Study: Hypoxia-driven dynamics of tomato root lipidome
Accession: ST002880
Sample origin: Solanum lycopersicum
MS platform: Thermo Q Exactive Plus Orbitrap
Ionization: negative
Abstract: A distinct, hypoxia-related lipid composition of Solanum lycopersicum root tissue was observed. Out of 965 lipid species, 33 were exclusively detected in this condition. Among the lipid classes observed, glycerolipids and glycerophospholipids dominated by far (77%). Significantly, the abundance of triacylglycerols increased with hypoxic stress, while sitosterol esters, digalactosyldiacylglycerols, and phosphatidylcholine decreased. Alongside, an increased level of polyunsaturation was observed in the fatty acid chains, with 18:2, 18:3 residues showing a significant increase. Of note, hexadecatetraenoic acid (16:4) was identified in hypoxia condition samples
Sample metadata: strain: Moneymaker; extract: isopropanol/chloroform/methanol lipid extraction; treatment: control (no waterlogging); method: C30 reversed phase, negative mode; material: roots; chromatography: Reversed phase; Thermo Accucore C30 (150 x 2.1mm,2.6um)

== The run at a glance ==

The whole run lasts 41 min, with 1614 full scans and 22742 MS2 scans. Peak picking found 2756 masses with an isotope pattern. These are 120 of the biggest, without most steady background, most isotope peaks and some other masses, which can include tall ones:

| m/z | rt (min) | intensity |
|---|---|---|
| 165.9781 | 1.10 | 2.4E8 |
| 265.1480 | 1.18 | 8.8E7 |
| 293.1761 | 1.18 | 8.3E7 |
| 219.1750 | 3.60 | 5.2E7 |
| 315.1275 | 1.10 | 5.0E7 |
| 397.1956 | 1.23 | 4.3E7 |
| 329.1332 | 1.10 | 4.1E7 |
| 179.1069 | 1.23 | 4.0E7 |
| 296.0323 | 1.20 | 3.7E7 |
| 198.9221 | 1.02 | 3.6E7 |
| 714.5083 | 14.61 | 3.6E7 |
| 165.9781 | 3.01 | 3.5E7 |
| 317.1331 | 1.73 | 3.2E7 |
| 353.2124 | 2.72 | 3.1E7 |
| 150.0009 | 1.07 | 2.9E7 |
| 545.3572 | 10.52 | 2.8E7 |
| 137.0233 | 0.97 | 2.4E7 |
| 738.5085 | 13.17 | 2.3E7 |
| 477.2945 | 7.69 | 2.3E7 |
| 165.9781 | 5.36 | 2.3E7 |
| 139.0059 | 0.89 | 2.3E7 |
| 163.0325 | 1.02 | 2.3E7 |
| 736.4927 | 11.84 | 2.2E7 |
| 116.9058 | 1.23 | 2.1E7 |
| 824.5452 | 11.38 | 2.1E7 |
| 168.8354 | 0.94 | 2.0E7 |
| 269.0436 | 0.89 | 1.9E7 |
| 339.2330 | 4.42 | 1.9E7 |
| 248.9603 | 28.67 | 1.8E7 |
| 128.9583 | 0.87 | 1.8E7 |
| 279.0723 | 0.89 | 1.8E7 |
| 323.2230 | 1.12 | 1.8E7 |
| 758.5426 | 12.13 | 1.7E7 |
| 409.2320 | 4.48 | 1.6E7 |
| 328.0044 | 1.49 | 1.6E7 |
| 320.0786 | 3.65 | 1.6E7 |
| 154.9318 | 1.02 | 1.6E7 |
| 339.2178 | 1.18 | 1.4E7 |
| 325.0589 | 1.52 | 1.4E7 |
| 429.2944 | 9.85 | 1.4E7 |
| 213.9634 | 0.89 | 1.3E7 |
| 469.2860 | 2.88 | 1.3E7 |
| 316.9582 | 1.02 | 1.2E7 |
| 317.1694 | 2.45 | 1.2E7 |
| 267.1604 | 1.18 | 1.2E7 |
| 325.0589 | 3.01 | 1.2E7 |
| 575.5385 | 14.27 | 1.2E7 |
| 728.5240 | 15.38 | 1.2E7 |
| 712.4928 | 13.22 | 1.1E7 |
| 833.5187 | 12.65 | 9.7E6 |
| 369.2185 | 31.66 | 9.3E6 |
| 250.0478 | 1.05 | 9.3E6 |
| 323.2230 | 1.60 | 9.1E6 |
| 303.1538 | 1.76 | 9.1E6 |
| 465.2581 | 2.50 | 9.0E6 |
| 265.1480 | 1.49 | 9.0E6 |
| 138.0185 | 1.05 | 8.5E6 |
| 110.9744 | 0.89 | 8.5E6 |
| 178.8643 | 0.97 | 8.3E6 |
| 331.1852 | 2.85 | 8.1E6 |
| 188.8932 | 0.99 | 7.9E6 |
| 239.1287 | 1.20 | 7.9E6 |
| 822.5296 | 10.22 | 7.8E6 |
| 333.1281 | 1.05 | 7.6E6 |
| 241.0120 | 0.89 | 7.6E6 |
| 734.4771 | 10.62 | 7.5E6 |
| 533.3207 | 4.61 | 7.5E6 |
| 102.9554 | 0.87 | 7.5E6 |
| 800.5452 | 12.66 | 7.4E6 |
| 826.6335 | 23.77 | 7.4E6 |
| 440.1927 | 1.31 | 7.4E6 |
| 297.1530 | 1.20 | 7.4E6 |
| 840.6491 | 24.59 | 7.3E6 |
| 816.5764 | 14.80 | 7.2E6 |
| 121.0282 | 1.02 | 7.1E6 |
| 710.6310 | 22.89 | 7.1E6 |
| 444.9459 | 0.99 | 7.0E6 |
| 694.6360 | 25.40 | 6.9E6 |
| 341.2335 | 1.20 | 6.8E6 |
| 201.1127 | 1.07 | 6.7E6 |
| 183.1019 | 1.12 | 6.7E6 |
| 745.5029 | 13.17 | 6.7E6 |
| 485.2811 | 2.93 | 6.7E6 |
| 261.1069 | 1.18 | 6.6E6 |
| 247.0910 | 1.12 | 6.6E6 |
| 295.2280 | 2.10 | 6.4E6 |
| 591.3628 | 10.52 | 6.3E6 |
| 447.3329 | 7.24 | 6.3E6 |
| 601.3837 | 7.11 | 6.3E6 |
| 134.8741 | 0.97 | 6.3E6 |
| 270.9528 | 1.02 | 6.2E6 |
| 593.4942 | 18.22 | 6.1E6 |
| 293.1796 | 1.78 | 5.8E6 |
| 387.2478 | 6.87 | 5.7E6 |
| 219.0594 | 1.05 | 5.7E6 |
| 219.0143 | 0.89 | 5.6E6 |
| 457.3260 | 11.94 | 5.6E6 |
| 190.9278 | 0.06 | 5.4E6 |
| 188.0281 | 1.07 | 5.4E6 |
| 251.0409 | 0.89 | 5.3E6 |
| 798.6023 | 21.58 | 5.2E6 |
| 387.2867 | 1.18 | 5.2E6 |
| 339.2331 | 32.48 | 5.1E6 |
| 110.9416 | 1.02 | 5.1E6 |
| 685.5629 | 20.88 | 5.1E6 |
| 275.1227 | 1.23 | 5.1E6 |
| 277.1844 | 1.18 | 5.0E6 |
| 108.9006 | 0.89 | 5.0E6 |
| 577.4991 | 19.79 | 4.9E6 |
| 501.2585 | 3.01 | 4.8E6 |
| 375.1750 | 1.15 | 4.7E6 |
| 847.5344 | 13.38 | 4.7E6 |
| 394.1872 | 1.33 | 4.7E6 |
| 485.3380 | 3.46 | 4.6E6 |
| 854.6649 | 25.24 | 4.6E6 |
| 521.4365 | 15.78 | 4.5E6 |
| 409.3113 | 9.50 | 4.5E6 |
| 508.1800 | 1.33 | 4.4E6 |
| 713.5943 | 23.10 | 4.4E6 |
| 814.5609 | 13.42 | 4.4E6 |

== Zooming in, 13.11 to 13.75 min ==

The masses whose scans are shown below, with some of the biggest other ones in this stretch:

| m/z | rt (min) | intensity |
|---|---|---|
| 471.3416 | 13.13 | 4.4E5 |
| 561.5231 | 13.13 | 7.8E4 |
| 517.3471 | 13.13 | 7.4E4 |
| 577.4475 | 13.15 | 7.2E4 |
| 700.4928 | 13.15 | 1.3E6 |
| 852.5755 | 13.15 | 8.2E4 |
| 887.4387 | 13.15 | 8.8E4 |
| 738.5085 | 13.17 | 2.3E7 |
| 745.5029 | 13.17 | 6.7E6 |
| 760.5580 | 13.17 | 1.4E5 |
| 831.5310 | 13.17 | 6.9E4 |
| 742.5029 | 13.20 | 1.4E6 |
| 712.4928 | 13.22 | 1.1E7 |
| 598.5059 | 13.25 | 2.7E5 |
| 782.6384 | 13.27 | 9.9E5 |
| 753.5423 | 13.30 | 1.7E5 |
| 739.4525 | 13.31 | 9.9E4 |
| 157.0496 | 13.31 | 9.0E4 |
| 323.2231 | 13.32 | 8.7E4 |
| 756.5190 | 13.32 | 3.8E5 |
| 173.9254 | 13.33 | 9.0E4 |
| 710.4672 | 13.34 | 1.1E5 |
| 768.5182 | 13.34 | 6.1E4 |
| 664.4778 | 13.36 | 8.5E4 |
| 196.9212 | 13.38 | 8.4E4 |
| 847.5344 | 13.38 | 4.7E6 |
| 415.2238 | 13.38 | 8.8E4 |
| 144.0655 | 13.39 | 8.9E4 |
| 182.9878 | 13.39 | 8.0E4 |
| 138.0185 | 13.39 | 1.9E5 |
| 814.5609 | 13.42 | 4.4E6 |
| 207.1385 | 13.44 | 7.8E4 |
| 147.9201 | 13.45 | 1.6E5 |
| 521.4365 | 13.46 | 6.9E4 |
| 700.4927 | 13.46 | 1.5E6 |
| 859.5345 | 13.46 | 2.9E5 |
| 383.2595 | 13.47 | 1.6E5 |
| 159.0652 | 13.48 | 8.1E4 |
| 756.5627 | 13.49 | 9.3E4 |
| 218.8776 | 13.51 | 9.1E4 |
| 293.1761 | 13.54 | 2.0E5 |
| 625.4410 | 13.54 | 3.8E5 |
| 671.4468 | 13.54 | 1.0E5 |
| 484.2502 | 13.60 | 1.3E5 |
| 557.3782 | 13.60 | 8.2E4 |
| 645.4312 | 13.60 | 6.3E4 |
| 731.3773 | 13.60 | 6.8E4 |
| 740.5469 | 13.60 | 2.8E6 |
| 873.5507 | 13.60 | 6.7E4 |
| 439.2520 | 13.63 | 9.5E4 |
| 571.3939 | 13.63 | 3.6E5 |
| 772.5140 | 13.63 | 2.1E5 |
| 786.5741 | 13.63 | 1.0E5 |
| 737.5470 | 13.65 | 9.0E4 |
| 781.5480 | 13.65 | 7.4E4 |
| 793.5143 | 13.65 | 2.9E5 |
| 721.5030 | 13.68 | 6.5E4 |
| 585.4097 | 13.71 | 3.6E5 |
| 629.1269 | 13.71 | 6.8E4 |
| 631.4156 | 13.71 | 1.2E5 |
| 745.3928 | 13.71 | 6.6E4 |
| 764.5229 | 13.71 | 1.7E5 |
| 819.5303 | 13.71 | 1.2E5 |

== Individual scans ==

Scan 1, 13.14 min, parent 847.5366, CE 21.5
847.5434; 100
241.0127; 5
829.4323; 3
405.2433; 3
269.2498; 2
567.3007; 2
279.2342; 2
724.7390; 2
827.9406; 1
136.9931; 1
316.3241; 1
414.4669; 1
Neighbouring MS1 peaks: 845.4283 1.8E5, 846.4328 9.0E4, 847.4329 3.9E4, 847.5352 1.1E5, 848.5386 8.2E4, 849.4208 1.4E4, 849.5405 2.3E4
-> PI 17:0_18:2, C44H81O13P, [M-H]-; phosphatidylinositol by its class-specific fragments.

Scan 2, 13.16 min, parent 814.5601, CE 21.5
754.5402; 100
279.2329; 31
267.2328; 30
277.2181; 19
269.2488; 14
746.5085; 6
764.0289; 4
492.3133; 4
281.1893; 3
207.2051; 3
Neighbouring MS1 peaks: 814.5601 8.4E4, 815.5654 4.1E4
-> Fragments are those of a phosphatidylcholine. Mass fits PC 35:3, C43H80NO8P, as [M+HCOO]-. Only the total of carbons and double bonds is known.

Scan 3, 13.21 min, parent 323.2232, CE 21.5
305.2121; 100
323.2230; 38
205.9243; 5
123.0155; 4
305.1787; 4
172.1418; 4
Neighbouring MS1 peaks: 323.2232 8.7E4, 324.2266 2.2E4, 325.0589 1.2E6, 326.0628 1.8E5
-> Losses from the precursor: H2O to 305.2121. C19H31O4-; most likely C19H32O4 as [M-H]-. No structure assigned.

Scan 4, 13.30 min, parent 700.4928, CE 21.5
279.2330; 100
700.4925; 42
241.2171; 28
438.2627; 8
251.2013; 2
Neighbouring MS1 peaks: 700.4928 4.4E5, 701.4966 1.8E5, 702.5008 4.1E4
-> [M-H]- of PE 15:0_18:2, C38H72NO8P (rule-based lipid annotation).

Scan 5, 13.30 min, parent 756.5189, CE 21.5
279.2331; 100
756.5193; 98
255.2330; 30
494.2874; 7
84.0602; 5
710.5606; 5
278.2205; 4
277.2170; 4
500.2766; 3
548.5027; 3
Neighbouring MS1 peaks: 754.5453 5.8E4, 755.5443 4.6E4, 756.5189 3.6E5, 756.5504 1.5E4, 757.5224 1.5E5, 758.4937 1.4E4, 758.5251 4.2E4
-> C41H75NO9P-; most likely C41H76NO9P as [M-H]-. No structure assigned.
Ranked candidates for C41H76NO9P [M-H]-:
  CCCCCC=CCC=CCCCCCCCC(=O)OC(COC(=O)CCCCCCCCCCCCCCC)COP(=O)(O)OCCNC(C)=O (in silico) 0.05
  CCCCCCC=CC=CCCCCCCCC(=O)OCC(COP(=O)(O)OCCNC(=O)CCCCCCCCCCCCCCC)OC(C)=O 0.04
  CCCCCC=CCC=CCCCCCCCC(=O)OCC(COP(=O)(O)OCCNC(C)=O)OC(=O)CCCCCCCCCCCCCCC (in silico) 0.03
  CCCCCC=CCC=CCCCCCCCC(=O)OC(COC(C)=O)COP(=O)(O)OCCNC(=O)CCCCCCCCCCCCCCC 0.03
  not listed 0.85

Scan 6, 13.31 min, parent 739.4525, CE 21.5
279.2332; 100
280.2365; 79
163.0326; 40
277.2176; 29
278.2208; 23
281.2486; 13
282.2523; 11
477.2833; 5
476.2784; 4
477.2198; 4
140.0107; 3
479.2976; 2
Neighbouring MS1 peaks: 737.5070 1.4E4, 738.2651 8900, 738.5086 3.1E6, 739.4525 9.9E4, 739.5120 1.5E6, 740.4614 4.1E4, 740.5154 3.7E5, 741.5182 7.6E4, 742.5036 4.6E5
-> Ion formula probably C38H69NaO10P-. Another ion of the same compound would help confirm this. The spectrum may be mixed.

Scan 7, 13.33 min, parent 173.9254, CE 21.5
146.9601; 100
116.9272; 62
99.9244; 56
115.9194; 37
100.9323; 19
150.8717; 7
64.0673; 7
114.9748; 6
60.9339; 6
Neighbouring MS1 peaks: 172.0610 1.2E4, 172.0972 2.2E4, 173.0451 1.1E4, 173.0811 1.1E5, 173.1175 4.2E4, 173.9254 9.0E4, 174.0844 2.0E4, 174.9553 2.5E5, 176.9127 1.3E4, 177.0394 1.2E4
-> Likely inorganic or metal-containing ion.

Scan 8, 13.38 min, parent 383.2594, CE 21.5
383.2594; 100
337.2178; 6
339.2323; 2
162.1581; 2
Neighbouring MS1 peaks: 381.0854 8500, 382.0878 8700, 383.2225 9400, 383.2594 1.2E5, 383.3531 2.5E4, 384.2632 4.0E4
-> Ion formula C25H35O3-; adduct and structure open.

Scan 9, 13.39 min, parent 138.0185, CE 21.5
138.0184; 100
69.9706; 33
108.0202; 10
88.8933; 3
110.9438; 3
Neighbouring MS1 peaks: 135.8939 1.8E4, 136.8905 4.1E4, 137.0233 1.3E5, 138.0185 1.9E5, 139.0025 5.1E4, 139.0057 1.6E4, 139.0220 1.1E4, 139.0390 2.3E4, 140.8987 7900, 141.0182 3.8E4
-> Likely inorganic or metal-containing ion.

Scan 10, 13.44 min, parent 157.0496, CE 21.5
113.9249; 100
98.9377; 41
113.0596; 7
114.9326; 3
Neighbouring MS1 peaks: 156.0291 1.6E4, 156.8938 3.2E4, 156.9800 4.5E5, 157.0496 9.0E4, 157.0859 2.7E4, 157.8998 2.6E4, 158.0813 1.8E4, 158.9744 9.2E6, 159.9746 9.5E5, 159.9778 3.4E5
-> Likely inorganic or metal-containing ion. The spectrum may be mixed.

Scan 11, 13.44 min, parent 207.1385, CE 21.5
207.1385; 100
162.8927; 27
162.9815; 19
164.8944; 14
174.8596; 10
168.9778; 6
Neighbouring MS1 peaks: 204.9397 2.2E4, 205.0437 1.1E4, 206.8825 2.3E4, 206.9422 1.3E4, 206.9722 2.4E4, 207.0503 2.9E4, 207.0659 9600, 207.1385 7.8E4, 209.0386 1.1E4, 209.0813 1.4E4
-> Likely inorganic or metal-containing ion. The spectrum may be mixed.

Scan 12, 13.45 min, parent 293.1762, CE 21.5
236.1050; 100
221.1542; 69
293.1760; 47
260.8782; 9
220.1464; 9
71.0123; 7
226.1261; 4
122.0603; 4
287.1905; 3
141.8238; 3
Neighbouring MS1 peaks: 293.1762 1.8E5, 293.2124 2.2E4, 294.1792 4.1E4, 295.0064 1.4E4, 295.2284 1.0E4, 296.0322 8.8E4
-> C17H25O4-; most likely C17H26O4 as [M-H]-. No structure assigned.
Ranked candidates for C17H26O4 [M-H]-:
  CC(C)(C)C1=CC(O)(CCC(=O)O)C=C(C(C)(C)C)C1=O 0.37
  CCOC(=O)C1=CC(O)(C(C)(C)C)C(=O)C(C(C)(C)C)=C1 0.04
  (3,5-ditert-butyl-4-hydroxyphenyl) 3-hydroxypropanoate, CC(C)(C)c1cc(OC(=O)CCO)cc(C(C)(C)C)c1O 0.04
  not listed 0.55

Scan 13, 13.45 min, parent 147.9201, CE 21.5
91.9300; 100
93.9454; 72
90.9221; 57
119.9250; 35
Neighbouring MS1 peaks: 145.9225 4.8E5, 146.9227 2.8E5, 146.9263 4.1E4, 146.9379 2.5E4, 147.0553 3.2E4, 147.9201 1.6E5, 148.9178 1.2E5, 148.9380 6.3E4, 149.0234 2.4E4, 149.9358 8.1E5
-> Likely inorganic or metal-containing ion.

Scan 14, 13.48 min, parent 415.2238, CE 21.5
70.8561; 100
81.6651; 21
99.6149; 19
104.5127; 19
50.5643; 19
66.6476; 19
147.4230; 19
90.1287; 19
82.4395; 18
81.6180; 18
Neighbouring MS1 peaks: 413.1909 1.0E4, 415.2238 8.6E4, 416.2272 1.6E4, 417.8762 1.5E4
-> Ion formula probably C23H31N2O5-. A better scan would help confirm this. Some main peaks are unassigned, so the spectrum may be mixed.

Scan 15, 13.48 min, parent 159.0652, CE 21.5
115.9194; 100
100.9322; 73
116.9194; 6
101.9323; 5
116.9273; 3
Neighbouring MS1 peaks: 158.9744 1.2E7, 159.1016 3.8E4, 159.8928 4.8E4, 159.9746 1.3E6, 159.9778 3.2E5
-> Likely inorganic or metal-containing ion. The spectrum may be mixed.

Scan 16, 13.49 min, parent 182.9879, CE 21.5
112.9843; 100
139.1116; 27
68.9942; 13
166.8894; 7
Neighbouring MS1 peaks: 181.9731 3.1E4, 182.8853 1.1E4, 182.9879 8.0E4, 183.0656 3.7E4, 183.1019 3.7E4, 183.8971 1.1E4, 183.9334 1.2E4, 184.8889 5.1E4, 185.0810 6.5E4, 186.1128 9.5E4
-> Likely inorganic or metal-containing ion. The spectrum may be mixed.

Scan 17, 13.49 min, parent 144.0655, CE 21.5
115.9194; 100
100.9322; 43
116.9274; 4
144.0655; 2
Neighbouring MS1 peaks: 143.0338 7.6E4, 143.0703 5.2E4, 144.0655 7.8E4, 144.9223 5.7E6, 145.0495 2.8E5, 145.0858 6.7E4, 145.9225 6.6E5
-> Likely inorganic or metal-containing ion.

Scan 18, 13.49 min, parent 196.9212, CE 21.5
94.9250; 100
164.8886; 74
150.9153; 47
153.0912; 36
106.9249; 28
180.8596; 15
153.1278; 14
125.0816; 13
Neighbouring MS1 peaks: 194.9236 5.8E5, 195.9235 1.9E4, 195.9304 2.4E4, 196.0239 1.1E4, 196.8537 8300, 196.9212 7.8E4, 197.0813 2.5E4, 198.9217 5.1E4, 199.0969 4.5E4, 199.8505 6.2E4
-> Likely inorganic or metal-containing ion.

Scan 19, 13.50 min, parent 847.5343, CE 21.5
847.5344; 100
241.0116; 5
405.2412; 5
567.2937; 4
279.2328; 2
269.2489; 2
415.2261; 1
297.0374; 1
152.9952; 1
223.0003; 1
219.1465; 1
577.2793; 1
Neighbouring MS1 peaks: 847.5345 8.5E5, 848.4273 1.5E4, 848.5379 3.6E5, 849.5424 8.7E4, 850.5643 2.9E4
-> Level 3: PI 17:0_18:2 | C44H81O13P | [M-H]-. Chain lengths come from the fragments; sn-positions and double-bond positions are open.

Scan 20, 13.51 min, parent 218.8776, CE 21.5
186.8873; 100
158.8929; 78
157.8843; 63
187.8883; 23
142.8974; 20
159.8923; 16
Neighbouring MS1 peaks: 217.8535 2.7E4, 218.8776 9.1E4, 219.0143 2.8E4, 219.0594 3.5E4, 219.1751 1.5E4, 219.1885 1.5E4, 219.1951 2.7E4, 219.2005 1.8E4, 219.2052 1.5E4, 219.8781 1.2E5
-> Likely inorganic or metal-containing ion. The spectrum may be mixed.

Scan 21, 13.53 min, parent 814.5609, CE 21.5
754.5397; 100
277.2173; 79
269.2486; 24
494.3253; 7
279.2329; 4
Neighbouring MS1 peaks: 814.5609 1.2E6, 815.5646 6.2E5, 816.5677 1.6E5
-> Fragments: 754.5397 C42H77NO8P-, 494.3253 C24H49NO7P-, 279.2329 C18H31O2-, 277.2173 C18H29O2-, 269.2486 C17H33O2-. [M+HCOO]- of PC 17:0_18:3, C43H80NO8P (rule-based lipid annotation).

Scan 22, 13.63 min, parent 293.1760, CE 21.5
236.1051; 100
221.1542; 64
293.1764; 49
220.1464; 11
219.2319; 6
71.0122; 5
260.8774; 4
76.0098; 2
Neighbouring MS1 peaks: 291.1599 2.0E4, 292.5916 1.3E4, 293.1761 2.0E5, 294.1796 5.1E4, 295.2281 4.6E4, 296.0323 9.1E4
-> Ion formula C17H25O4-; adduct and structure open.

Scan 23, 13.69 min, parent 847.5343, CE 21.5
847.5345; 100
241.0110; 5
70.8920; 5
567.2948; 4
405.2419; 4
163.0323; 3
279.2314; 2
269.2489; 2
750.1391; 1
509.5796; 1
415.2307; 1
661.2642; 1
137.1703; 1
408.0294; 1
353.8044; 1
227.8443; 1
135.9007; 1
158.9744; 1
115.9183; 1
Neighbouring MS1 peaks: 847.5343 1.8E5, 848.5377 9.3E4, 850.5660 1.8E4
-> Lipid: PI 17:0_18:2 (C44H81O13P, [M-H]-). Chain lengths come from the fragments; sn-positions and double-bond positions are open.

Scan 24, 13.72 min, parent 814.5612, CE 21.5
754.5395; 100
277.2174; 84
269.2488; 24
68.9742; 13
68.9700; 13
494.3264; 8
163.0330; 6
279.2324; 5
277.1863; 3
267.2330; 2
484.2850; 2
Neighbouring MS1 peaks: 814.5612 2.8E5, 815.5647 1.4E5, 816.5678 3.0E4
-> Fragment formulas: 754.5395 C42H77NO8P-, 277.2174 C18H29O2-, 269.2488 C17H33O2-. Level 3: PC 17:0_18:3 | C43H80NO8P | [M+HCOO]-.

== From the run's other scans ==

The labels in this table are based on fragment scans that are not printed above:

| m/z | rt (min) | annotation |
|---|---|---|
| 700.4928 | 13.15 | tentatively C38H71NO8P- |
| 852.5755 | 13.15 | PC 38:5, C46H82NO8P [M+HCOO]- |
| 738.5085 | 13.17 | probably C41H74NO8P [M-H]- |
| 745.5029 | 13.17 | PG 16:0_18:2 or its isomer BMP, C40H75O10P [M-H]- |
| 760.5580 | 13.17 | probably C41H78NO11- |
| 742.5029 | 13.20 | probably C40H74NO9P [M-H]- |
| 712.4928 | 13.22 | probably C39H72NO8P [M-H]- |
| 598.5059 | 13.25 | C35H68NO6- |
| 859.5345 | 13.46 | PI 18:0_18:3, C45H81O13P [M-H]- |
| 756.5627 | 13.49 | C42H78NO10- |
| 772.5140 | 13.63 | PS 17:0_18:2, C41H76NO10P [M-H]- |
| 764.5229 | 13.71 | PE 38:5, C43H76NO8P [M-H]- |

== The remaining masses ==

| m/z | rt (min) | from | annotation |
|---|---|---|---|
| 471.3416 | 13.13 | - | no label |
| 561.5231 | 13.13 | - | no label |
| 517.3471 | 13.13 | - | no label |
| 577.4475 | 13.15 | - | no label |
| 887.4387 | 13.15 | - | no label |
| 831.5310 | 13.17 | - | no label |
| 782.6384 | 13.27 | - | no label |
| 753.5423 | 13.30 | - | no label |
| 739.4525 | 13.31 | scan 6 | tentatively C38H69NaO10P- (the spectrum may be mixed) |
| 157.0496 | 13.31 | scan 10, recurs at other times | probably an inorganic or metal-containing ion (perhaps background, or a peak's tail) |
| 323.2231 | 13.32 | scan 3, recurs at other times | probably C19H32O4 [M-H]- (perhaps background, or a peak's tail) |
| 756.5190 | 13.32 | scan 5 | probably C41H76NO9P [M-H]- |
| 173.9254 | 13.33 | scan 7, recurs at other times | probably an inorganic or metal-containing ion (perhaps background, or a peak's tail) |
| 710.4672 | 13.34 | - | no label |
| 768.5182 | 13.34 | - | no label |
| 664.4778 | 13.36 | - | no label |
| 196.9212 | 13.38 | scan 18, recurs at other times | probably an inorganic or metal-containing ion (perhaps background, or a peak's tail) |
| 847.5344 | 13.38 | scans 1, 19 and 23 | PI 17:0_18:2, C44H81O13P [M-H]- |
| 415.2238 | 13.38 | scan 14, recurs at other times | tentatively C23H31N2O5- (the spectrum may be mixed) (perhaps background, or a peak's tail) |
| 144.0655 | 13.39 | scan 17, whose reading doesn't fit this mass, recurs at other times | no label (perhaps background, or a peak's tail) |
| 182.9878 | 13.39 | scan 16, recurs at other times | probably an inorganic or metal-containing ion (perhaps background, or a peak's tail) |
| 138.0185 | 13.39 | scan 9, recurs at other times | probably an inorganic or metal-containing ion (perhaps background, or a peak's tail) |
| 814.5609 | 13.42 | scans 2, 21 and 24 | PC 35:3, C43H80NO8P [M+HCOO]- |
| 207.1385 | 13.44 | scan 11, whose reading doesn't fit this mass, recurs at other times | no label (perhaps background, or a peak's tail) |
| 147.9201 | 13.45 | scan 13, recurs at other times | probably an inorganic or metal-containing ion (perhaps background, or a peak's tail) |
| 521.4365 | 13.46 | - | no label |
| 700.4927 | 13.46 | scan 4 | PE 15:0_18:2, C38H72NO8P [M-H]- |
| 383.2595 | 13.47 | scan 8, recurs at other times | C25H35O3- (perhaps background, or a peak's tail) |
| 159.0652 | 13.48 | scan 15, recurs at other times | probably an inorganic or metal-containing ion (perhaps background, or a peak's tail) |
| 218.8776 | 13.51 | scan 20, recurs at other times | probably an inorganic or metal-containing ion (perhaps background, or a peak's tail) |
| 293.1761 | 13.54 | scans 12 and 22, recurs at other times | probably C17H26O4 [M-H]- (perhaps background, or a peak's tail) |
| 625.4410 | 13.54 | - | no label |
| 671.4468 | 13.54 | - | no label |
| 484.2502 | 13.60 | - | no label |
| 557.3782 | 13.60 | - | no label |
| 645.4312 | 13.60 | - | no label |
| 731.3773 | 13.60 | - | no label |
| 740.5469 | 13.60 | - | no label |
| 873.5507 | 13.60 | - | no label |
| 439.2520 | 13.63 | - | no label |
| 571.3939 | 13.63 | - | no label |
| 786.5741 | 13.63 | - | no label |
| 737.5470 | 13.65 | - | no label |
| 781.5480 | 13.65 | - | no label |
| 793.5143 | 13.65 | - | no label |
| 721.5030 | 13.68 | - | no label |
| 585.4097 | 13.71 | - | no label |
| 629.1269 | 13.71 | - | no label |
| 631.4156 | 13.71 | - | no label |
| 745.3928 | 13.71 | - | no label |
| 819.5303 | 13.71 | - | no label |